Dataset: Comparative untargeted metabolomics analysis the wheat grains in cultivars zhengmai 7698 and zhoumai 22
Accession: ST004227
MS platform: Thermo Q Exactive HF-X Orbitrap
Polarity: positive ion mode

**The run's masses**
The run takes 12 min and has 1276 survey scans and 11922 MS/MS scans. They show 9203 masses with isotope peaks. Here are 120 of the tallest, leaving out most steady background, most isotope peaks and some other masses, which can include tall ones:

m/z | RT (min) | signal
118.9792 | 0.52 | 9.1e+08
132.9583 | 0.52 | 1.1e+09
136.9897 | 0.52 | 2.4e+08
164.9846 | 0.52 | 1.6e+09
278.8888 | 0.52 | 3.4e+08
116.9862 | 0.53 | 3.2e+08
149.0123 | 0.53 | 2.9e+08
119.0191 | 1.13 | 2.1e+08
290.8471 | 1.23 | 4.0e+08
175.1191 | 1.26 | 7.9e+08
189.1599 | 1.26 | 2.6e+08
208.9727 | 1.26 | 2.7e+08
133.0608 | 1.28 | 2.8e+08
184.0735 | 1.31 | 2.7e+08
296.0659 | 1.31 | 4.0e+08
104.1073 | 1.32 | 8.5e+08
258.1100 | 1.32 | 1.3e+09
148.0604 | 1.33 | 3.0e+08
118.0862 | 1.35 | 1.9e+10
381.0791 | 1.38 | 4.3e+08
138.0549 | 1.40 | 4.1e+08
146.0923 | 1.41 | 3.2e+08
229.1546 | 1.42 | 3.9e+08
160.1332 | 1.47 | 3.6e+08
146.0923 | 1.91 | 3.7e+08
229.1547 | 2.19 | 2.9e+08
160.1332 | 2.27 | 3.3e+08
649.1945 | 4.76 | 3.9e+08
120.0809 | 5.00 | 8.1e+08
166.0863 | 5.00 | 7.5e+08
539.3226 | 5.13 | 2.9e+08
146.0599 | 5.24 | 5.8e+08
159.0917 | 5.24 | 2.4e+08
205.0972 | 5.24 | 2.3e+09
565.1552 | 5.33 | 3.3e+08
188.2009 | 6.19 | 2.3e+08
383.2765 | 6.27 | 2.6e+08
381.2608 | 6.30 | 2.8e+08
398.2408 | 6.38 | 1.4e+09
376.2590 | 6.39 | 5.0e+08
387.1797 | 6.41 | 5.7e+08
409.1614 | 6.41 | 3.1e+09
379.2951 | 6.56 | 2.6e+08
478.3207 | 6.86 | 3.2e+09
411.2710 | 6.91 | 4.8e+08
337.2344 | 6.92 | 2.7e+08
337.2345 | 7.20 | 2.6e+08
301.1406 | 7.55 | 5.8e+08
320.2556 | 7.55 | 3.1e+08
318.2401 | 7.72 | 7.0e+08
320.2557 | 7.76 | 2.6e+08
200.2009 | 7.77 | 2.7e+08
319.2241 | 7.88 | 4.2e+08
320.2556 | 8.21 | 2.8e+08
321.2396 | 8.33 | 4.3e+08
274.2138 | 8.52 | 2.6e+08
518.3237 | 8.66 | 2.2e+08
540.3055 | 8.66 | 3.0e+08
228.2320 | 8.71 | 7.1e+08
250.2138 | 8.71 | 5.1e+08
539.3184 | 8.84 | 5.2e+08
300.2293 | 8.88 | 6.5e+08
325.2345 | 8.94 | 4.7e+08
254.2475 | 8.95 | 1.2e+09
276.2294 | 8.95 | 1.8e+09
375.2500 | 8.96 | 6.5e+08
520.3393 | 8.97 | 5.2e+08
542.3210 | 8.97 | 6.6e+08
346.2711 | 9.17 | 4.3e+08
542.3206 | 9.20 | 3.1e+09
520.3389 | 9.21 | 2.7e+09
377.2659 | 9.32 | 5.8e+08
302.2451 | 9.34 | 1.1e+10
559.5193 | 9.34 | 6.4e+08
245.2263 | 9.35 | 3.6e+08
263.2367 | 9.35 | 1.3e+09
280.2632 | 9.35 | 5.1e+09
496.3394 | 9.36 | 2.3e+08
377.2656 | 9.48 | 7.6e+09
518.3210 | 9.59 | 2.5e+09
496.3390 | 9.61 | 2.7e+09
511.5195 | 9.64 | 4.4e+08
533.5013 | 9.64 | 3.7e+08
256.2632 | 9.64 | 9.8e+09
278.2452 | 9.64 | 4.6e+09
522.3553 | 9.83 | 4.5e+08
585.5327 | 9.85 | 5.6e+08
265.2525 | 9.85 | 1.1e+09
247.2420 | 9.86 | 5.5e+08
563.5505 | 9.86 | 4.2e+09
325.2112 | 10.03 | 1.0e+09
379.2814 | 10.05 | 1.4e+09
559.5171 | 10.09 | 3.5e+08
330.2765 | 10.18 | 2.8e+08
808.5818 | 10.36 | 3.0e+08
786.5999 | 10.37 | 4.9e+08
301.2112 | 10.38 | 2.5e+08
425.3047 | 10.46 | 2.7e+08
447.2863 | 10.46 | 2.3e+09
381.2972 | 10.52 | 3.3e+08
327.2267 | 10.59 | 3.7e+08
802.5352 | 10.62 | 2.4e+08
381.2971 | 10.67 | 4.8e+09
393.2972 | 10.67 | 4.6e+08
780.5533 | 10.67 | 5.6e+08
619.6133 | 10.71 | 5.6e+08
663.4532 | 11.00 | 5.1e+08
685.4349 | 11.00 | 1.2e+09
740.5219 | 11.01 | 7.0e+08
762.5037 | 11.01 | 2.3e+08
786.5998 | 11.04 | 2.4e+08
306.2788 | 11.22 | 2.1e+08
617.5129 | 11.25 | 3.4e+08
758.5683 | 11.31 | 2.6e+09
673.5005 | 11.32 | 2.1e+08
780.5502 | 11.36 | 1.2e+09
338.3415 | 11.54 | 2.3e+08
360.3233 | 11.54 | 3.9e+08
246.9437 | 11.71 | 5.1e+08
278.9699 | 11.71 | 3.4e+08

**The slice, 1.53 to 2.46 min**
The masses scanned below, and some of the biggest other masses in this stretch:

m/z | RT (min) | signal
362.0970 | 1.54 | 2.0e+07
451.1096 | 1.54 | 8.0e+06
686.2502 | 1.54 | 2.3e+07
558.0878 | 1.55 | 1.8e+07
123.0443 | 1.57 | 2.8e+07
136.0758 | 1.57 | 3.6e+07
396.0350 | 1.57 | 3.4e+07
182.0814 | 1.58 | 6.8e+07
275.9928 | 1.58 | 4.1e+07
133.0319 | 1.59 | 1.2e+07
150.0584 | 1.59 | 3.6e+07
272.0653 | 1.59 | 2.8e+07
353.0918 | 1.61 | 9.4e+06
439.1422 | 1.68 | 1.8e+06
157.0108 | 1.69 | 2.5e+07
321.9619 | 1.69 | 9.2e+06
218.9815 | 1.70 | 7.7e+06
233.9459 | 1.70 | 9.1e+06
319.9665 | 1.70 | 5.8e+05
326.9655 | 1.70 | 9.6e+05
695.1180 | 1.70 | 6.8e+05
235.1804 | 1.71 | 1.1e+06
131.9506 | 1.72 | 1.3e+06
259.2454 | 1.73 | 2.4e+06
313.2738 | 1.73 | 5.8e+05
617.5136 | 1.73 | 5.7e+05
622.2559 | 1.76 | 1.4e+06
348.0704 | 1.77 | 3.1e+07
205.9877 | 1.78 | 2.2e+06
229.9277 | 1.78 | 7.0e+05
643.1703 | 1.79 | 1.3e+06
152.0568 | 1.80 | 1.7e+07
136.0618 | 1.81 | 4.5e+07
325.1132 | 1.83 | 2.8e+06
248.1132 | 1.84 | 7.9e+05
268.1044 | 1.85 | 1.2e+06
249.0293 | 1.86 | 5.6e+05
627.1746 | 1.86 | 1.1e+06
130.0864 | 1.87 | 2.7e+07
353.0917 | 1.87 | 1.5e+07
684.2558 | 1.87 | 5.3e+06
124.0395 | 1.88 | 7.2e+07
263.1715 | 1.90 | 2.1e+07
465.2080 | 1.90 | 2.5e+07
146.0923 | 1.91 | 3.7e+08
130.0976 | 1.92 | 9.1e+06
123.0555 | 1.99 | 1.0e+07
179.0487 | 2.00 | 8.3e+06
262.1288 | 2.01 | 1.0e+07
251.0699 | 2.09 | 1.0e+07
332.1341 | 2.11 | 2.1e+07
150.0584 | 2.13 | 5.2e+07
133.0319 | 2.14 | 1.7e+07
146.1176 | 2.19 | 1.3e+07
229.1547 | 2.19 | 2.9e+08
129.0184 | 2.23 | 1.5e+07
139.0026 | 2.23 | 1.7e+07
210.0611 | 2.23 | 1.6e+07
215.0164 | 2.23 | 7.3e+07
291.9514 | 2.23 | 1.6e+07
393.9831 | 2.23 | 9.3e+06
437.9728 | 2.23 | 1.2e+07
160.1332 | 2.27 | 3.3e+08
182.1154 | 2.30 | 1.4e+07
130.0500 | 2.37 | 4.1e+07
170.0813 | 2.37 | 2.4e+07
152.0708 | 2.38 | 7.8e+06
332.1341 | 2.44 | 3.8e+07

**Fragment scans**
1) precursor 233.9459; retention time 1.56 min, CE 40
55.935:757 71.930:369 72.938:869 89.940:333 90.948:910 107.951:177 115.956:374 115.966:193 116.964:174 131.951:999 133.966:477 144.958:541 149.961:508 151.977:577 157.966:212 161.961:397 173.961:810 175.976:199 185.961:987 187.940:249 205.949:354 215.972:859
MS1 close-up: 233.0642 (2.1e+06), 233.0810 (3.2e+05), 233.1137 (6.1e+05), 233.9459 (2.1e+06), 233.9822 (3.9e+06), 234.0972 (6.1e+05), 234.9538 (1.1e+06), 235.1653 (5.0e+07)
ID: Likely inorganic or metal-containing ion. Estimated probability 0.80. The spectrum may be mixed.

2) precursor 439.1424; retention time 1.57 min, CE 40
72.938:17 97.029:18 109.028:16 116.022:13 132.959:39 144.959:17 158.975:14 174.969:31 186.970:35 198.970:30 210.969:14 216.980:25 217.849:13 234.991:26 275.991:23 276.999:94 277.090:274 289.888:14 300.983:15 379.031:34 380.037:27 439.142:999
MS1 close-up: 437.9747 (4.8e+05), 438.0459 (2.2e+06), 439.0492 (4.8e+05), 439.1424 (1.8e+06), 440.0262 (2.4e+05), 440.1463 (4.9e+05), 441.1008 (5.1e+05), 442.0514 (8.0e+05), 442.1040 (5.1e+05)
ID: Ion C15H28NaO13+, likely [M+Na]+ of C15H28O13; structure open. Estimated probability 0.75.
Candidates for C15H28O13 [M+Na]+, with the chance of each:
  OCC(O)COC1OC(CO)C(OC2OC(CO)C(O)C(O)C2O)C(O)C1O 5%
  OCC1OC(OCC(O)COC2OC(CO)C(O)C(O)C2O)C(O)C(O)C1O 4%
  2-(D-glucopyranosyloxy)-3-hydroxypropyl D-galactopyranoside, OCC(COC1OC(CO)C(O)C(O)C1O)OC1OC(CO)C(O)C(O)C1O 3%
  none of these 88%
Peak formulas, by exact mass:
  97.029: C5H5O2+
  109.028: C6H5O2+
  277.090: C9H18NaO8+ (C6H10O5 lost)
  439.142: precursor

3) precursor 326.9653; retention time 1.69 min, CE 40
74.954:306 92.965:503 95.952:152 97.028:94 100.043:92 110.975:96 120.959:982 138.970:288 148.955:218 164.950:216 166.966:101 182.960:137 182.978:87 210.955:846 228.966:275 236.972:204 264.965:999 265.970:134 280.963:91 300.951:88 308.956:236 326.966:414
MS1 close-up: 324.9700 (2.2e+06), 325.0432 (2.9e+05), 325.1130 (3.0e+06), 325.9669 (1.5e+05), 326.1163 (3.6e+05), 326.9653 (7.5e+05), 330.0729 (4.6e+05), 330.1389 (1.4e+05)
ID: Likely inorganic or metal-containing ion. Estimated probability 0.65.

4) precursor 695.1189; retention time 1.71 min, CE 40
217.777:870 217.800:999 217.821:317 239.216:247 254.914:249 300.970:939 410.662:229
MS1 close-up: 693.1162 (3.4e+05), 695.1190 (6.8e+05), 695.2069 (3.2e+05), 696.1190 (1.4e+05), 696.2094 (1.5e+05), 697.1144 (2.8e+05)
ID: Likely inorganic or metal-containing ion. Estimated probability 0.65.

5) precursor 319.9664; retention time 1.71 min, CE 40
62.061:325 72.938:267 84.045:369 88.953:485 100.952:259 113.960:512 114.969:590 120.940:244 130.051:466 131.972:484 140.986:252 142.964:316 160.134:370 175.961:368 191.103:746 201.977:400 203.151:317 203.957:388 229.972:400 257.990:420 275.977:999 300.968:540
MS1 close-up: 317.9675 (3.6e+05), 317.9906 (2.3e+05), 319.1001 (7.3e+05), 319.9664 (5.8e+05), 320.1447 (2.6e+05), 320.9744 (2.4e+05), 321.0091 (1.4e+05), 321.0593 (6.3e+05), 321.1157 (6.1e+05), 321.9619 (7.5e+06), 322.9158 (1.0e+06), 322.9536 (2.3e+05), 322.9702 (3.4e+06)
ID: Likely inorganic or metal-containing ion. Estimated probability 0.65.

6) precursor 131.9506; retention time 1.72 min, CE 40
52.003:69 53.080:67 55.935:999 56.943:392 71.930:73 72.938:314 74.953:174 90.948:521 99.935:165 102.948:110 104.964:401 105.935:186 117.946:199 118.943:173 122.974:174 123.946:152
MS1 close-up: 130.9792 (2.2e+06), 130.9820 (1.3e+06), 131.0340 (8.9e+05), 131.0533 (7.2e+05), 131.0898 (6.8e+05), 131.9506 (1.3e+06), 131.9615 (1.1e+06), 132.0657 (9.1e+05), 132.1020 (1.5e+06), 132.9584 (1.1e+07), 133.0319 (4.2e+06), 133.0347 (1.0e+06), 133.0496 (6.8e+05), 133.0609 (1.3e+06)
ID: Likely inorganic or metal-containing ion. Estimated probability 0.80. The spectrum may be mixed.

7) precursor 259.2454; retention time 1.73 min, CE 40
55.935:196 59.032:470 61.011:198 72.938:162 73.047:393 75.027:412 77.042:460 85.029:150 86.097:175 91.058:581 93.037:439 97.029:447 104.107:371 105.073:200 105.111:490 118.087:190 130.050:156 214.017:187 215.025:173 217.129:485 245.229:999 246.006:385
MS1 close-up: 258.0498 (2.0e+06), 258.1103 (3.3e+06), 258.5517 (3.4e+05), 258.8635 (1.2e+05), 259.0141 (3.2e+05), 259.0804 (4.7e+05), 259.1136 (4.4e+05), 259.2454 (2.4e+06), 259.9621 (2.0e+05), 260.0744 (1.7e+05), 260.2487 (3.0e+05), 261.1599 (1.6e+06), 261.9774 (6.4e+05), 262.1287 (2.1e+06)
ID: No confident match or formula.

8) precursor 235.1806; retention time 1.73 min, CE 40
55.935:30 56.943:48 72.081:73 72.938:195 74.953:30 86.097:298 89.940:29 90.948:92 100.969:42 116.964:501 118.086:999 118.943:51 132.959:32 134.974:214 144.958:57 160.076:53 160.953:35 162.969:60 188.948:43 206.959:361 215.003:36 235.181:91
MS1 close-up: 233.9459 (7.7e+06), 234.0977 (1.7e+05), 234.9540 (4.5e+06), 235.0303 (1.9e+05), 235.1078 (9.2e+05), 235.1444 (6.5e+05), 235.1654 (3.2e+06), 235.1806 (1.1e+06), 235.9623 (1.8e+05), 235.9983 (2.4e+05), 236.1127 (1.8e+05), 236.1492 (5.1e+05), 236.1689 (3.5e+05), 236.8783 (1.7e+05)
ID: Best ion formula, uncertain: C14H23N2O+. This scan alone may not settle the call. Some main peaks are unassigned, so the spectrum may be mixed. The spectrum may be mixed.

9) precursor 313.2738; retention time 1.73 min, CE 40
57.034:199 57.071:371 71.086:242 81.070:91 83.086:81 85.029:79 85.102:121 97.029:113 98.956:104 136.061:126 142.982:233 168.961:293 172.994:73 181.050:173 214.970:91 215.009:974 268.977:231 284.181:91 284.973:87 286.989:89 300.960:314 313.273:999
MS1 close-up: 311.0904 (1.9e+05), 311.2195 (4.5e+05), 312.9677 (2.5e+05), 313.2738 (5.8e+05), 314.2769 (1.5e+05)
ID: Ion formula C19H37O3+; adduct and structure open. This scan alone may not settle the call. Some main peaks are unassigned, so the spectrum may be mixed.

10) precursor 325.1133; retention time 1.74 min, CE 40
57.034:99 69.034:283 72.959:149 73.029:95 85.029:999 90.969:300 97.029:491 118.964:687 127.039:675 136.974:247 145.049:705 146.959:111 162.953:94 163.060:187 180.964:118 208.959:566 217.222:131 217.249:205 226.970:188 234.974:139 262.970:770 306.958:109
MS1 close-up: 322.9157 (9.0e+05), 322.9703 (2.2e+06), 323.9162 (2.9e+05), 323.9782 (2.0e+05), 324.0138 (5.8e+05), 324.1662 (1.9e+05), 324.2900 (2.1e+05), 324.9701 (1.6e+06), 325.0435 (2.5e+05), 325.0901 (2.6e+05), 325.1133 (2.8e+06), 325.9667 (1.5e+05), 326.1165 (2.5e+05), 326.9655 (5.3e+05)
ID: Ion formula C12H21O10+; adduct and structure open. Some main peaks are unassigned, so the spectrum may be mixed.

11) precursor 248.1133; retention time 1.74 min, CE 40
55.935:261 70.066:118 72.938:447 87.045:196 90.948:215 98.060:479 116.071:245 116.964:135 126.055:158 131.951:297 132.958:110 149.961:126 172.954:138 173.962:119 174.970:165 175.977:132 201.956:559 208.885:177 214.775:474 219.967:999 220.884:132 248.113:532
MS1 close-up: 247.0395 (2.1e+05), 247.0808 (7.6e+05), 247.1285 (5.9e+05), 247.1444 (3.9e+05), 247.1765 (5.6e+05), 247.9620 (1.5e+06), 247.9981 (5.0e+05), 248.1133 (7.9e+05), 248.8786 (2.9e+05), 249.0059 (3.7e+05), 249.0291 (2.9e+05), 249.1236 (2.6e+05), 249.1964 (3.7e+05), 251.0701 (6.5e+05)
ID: Best ion formula, uncertain: C10H18NO6+. This ion alone may not settle the call. Some main peaks are unassigned, so the spectrum may be mixed. The spectrum may be mixed.

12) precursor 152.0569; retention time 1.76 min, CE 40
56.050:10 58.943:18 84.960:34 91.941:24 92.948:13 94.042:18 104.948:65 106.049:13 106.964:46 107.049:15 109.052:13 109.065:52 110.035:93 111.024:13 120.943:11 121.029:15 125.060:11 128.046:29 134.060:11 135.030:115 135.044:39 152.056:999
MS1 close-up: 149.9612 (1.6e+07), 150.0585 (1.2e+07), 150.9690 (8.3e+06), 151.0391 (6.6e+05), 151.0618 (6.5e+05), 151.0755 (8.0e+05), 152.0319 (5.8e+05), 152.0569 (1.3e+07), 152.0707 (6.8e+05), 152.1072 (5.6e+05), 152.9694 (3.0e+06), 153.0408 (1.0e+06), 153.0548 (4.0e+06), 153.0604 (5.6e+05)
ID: Ion formula C5H6N5O+; adduct and structure open.

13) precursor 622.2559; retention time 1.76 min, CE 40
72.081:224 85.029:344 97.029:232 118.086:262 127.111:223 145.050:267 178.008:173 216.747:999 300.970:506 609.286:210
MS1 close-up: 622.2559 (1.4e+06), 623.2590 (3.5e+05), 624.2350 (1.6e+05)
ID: Fragments with one fitting formula: 97.029 C5H5O2+, 85.029 C4H5O2+, 72.081 C4H10N+.

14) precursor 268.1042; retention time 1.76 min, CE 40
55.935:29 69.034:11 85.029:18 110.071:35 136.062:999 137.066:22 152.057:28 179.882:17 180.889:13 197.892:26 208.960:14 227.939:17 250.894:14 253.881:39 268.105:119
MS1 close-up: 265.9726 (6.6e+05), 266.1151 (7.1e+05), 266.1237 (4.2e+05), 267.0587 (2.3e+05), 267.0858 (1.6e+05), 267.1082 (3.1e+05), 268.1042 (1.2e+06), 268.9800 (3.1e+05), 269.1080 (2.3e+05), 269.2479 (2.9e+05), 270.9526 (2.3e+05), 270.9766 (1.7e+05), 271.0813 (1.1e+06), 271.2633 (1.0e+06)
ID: [M+H]+ of C10H13N5O4, probably Adenosine, Nc1ncnc2c1ncn2C1OC(CO)C(O)C1O. Estimated probability 0.82.
Candidates for C10H13N5O4 [M+H]+, with the chance of each:
  Adenosine, Nc1ncnc2c1ncn2C1OC(CO)C(O)C1O 82%
  none of these 18%
Peak formulas, by exact mass:
  136.062: C5H6N5+ protonated adenine
  268.105: precursor

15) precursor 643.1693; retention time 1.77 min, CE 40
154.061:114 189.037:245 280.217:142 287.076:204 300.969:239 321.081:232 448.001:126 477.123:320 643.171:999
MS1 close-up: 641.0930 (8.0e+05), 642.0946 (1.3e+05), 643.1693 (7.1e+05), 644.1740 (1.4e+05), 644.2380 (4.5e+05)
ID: Best ion formula, uncertain: C22H36NaO20+. Estimated probability 0.74.
Candidates for C22H36O20 [M+Na]+, with the chance of each:
  COC1C(C(=O)O)OC(OC(C(=O)O)C(O)C(CO)OC2OCC(OC3OCC(O)C(O)C3O)C(O)C2O)C(O)C1O 12%
  COC1C(C(=O)O)OC(OC2C(OC(CO)C(O)C(O)C(=O)O)OCC(OC3OCC(O)C(O)C3O)C2O)C(O)C1O 4%
  COC1C(C(=O)O)OC(OC2C(OC3COC(OC(CO)C(O)C(O)C(=O)O)C(O)C3O)OCC(O)C2O)C(O)C1O 4%
  none of these 80%
Peak formulas, by exact mass:
  189.037: C5H10NaO6+
  287.076: C12H15O8+
  321.081: C10H18NaO10+
  477.123: C17H26NaO14+ (C5H10O6 lost)
  643.171: precursor

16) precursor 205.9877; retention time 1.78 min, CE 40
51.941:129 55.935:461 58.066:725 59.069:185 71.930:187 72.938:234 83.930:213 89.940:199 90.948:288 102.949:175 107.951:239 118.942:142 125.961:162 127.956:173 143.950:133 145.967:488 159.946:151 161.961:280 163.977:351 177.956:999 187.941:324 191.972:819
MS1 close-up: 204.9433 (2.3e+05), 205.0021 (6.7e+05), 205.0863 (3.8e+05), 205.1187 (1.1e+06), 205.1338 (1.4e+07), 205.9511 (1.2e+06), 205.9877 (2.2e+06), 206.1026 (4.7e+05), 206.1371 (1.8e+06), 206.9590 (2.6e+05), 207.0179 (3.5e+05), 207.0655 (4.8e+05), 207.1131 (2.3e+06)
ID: Likely inorganic or metal-containing ion. Estimated probability 0.80. The spectrum may be mixed.

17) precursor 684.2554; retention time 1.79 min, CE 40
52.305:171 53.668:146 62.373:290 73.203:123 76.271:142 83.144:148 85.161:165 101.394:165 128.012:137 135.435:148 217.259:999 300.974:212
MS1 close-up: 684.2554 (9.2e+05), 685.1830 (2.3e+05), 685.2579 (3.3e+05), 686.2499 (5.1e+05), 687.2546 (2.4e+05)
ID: Best ion formula, uncertain: C24H46NO21+. This scan alone may not settle the call. Some main peaks are unassigned, so the spectrum may be mixed.

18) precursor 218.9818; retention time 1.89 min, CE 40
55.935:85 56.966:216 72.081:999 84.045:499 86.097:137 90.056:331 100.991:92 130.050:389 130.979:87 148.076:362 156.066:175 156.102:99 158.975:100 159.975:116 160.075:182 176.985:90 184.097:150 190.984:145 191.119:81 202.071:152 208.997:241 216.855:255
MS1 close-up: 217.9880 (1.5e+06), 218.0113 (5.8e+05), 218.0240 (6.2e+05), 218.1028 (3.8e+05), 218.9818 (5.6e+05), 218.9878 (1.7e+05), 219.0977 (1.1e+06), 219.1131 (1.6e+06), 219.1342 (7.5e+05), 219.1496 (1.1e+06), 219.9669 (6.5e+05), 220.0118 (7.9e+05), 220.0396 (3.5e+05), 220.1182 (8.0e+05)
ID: No annotation. The spectrum may be mixed.

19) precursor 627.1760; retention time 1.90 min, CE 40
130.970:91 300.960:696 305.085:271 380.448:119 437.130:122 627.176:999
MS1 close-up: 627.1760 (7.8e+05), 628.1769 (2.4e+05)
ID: Ion C22H36NaO19+, likely [M+Na]+ of C22H36O19; structure open. Estimated probability 0.71. Likely class: Organooxygen compounds.
Candidates for C22H36O19 [M+Na]+, with the chance of each:
  alpha-GlcpA4Me-(1->2)-Xylp-(1->4)-Xylp-(1->4)-Xylp, COC1C(C(=O)O)OC(OC2C(OC3COC(OC4COC(O)C(O)C4O)C(O)C3O)OCC(O)C2O)C(O)C1O 21%
  COC1C(C(=O)O)OC(OC2C(OC3COC(O)C(O)C3O)OCC(OC3OCC(O)C(O)C3O)C2O)C(O)C1O 7%
  O=COC1OC(OC2C(OC3COC(OC(CO)C(O)C(O)C=O)C(O)C3O)OCC(O)C2O)C(O)C(O)C1CO 5%
  COC1C(C(=O)O)OC(OC2C(O)OCC(OC3OCC(OC4OCC(O)C(O)C4O)C(O)C3O)C2O)C(O)C1O 4%
  none of these 63%
Peak formulas, by exact mass:
  305.085: C10H18NaO9+
  437.130: C17H25O13+ (C5H11NaO6 lost)
  627.176: precursor

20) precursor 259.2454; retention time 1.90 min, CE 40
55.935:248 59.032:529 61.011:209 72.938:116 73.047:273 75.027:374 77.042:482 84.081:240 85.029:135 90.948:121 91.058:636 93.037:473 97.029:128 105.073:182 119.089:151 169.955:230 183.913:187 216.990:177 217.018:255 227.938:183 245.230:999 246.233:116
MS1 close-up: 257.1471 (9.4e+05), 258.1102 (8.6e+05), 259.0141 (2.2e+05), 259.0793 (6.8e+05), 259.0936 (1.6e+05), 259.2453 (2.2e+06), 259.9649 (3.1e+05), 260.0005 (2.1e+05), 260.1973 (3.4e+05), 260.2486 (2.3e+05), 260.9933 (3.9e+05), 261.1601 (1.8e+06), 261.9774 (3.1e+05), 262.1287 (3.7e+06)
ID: No confident match or formula.

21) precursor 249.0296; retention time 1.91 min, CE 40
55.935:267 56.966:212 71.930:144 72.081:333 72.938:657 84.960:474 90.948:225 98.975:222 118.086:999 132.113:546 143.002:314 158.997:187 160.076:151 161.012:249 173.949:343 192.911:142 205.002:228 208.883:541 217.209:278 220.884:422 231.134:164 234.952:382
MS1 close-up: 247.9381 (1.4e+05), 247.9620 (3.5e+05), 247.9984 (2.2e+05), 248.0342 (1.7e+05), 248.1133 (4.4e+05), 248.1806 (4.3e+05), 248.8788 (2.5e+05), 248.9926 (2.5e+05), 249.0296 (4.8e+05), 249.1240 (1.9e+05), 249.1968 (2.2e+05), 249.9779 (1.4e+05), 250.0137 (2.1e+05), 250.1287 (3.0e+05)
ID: Unknown. The spectrum may be mixed.

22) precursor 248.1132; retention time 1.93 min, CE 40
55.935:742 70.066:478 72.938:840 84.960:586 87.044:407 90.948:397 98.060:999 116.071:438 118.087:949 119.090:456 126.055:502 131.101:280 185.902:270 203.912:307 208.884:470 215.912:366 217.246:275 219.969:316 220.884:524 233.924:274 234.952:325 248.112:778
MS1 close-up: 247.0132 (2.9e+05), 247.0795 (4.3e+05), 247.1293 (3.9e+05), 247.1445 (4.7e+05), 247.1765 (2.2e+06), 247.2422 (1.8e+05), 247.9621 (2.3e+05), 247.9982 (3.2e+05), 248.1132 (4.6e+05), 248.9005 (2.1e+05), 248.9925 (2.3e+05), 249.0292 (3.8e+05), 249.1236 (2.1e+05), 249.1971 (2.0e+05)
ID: Neutral losses: C5H8O4 to 116.071. Fragments with one fitting formula: 118.087 C5H12NO2+, 116.071 C5H10NO2+, 98.060 C5H8NO+, 87.044 C4H7O2+, 70.066 C4H8N+. The spectrum may be mixed.

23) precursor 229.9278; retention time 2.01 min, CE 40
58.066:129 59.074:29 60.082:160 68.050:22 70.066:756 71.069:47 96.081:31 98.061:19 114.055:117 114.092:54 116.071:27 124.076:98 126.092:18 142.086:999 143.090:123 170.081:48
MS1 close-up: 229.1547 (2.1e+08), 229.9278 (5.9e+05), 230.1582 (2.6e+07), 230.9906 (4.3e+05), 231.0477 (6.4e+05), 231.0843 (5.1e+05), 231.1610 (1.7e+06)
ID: Not annotated. The spectrum may be mixed.

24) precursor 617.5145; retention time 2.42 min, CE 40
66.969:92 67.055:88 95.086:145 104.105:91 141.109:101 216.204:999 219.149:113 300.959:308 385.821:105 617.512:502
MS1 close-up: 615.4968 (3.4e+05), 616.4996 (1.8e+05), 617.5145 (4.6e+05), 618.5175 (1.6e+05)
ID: Best ion formula, uncertain: C39H69O5+. Some main peaks are unassigned, so the spectrum may be mixed.

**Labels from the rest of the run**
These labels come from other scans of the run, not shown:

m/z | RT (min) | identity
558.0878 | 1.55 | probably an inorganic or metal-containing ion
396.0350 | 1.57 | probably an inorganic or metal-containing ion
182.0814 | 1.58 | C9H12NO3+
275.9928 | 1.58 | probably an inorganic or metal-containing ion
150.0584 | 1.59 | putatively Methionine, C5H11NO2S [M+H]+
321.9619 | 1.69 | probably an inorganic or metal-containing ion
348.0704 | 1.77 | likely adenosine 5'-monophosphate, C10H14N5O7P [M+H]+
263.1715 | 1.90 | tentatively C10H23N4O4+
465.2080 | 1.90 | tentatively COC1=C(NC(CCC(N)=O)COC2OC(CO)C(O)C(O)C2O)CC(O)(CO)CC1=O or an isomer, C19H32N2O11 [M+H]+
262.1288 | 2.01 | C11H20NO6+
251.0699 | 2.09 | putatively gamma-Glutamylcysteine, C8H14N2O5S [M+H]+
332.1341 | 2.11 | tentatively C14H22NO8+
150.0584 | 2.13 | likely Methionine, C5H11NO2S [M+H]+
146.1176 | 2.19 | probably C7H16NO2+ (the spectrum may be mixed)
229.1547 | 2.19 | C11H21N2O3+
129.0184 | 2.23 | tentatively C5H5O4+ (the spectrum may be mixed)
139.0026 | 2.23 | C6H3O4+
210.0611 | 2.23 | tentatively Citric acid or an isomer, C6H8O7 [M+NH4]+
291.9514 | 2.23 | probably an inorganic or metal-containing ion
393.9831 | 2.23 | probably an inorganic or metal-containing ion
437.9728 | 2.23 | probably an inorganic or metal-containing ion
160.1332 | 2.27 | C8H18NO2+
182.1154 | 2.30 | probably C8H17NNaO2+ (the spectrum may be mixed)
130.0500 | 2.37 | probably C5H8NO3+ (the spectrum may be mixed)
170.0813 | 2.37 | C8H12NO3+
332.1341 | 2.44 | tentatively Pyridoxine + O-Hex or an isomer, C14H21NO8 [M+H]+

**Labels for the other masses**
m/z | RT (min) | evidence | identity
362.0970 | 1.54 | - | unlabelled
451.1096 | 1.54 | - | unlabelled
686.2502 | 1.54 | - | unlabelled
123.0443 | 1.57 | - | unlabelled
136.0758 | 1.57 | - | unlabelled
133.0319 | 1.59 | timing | probably [M+H-NH3]+ of the molecule that gives 150.0584 (putatively Methionine)
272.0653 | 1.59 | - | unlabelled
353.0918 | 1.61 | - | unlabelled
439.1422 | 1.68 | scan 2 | probably C15H28O13 [M+Na]+
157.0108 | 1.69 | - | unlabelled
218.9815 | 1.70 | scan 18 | unlabelled
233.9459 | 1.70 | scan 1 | probably an inorganic or metal-containing ion
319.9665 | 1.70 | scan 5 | probably an inorganic or metal-containing ion
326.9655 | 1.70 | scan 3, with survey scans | probably an isotope peak of 324.9702
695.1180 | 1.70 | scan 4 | probably an inorganic or metal-containing ion
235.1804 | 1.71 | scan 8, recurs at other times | tentatively C14H23N2O+ (the spectrum may be mixed) (perhaps background, or a peak's tail)
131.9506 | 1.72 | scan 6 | probably an inorganic or metal-containing ion
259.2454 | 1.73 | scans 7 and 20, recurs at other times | unlabelled (perhaps background, or a peak's tail)
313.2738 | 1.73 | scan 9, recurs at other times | probably C19H37O3+ (the spectrum may be mixed) (perhaps background, or a peak's tail)
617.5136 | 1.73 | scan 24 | tentatively C39H69O5+ (the spectrum may be mixed)
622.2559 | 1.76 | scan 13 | unlabelled
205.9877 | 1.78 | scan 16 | probably an inorganic or metal-containing ion
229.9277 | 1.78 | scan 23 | unlabelled
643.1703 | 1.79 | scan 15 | tentatively C22H36NaO20+
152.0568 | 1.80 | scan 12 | probably C5H6N5O+
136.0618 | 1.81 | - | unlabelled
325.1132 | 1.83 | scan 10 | probably C12H21O10+ (the spectrum may be mixed)
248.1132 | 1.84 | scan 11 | tentatively C10H18NO6+ (the spectrum may be mixed)
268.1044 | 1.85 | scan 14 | likely Adenosine, C10H13N5O4 [M+H]+
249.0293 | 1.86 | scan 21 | unlabelled
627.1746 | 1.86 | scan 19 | probably C22H36O19 [M+Na]+
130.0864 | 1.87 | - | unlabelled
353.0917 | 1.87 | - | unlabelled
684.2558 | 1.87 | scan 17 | tentatively C24H46NO21+ (the spectrum may be mixed)
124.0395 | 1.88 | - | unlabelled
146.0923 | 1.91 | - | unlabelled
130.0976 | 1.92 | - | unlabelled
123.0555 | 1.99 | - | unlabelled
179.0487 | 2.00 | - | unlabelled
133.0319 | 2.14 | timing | probably [M+H-NH3]+ of the molecule that gives 150.0584 (likely Methionine)
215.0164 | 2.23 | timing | probably [M+Na]+ of the molecule that gives 210.0611 (tentatively Citric acid or an isomer)
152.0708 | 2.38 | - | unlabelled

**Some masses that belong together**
- At 1.59 min, 2 masses probably come from one molecule, putatively Methionine (C5H11NO2S): 150.0584 [M+H]+ and 133.0319 [M+H-NH3]+.
- At 2.13 min, 2 masses probably come from one molecule, likely Methionine (C5H11NO2S): 150.0584 [M+H]+ and 133.0319 [M+H-NH3]+.
- At 2.23 min, 2 masses probably come from one molecule, tentatively Citric acid or an isomer (C6H8O7): 210.0611 [M+NH4]+ and 215.0164 [M+Na]+.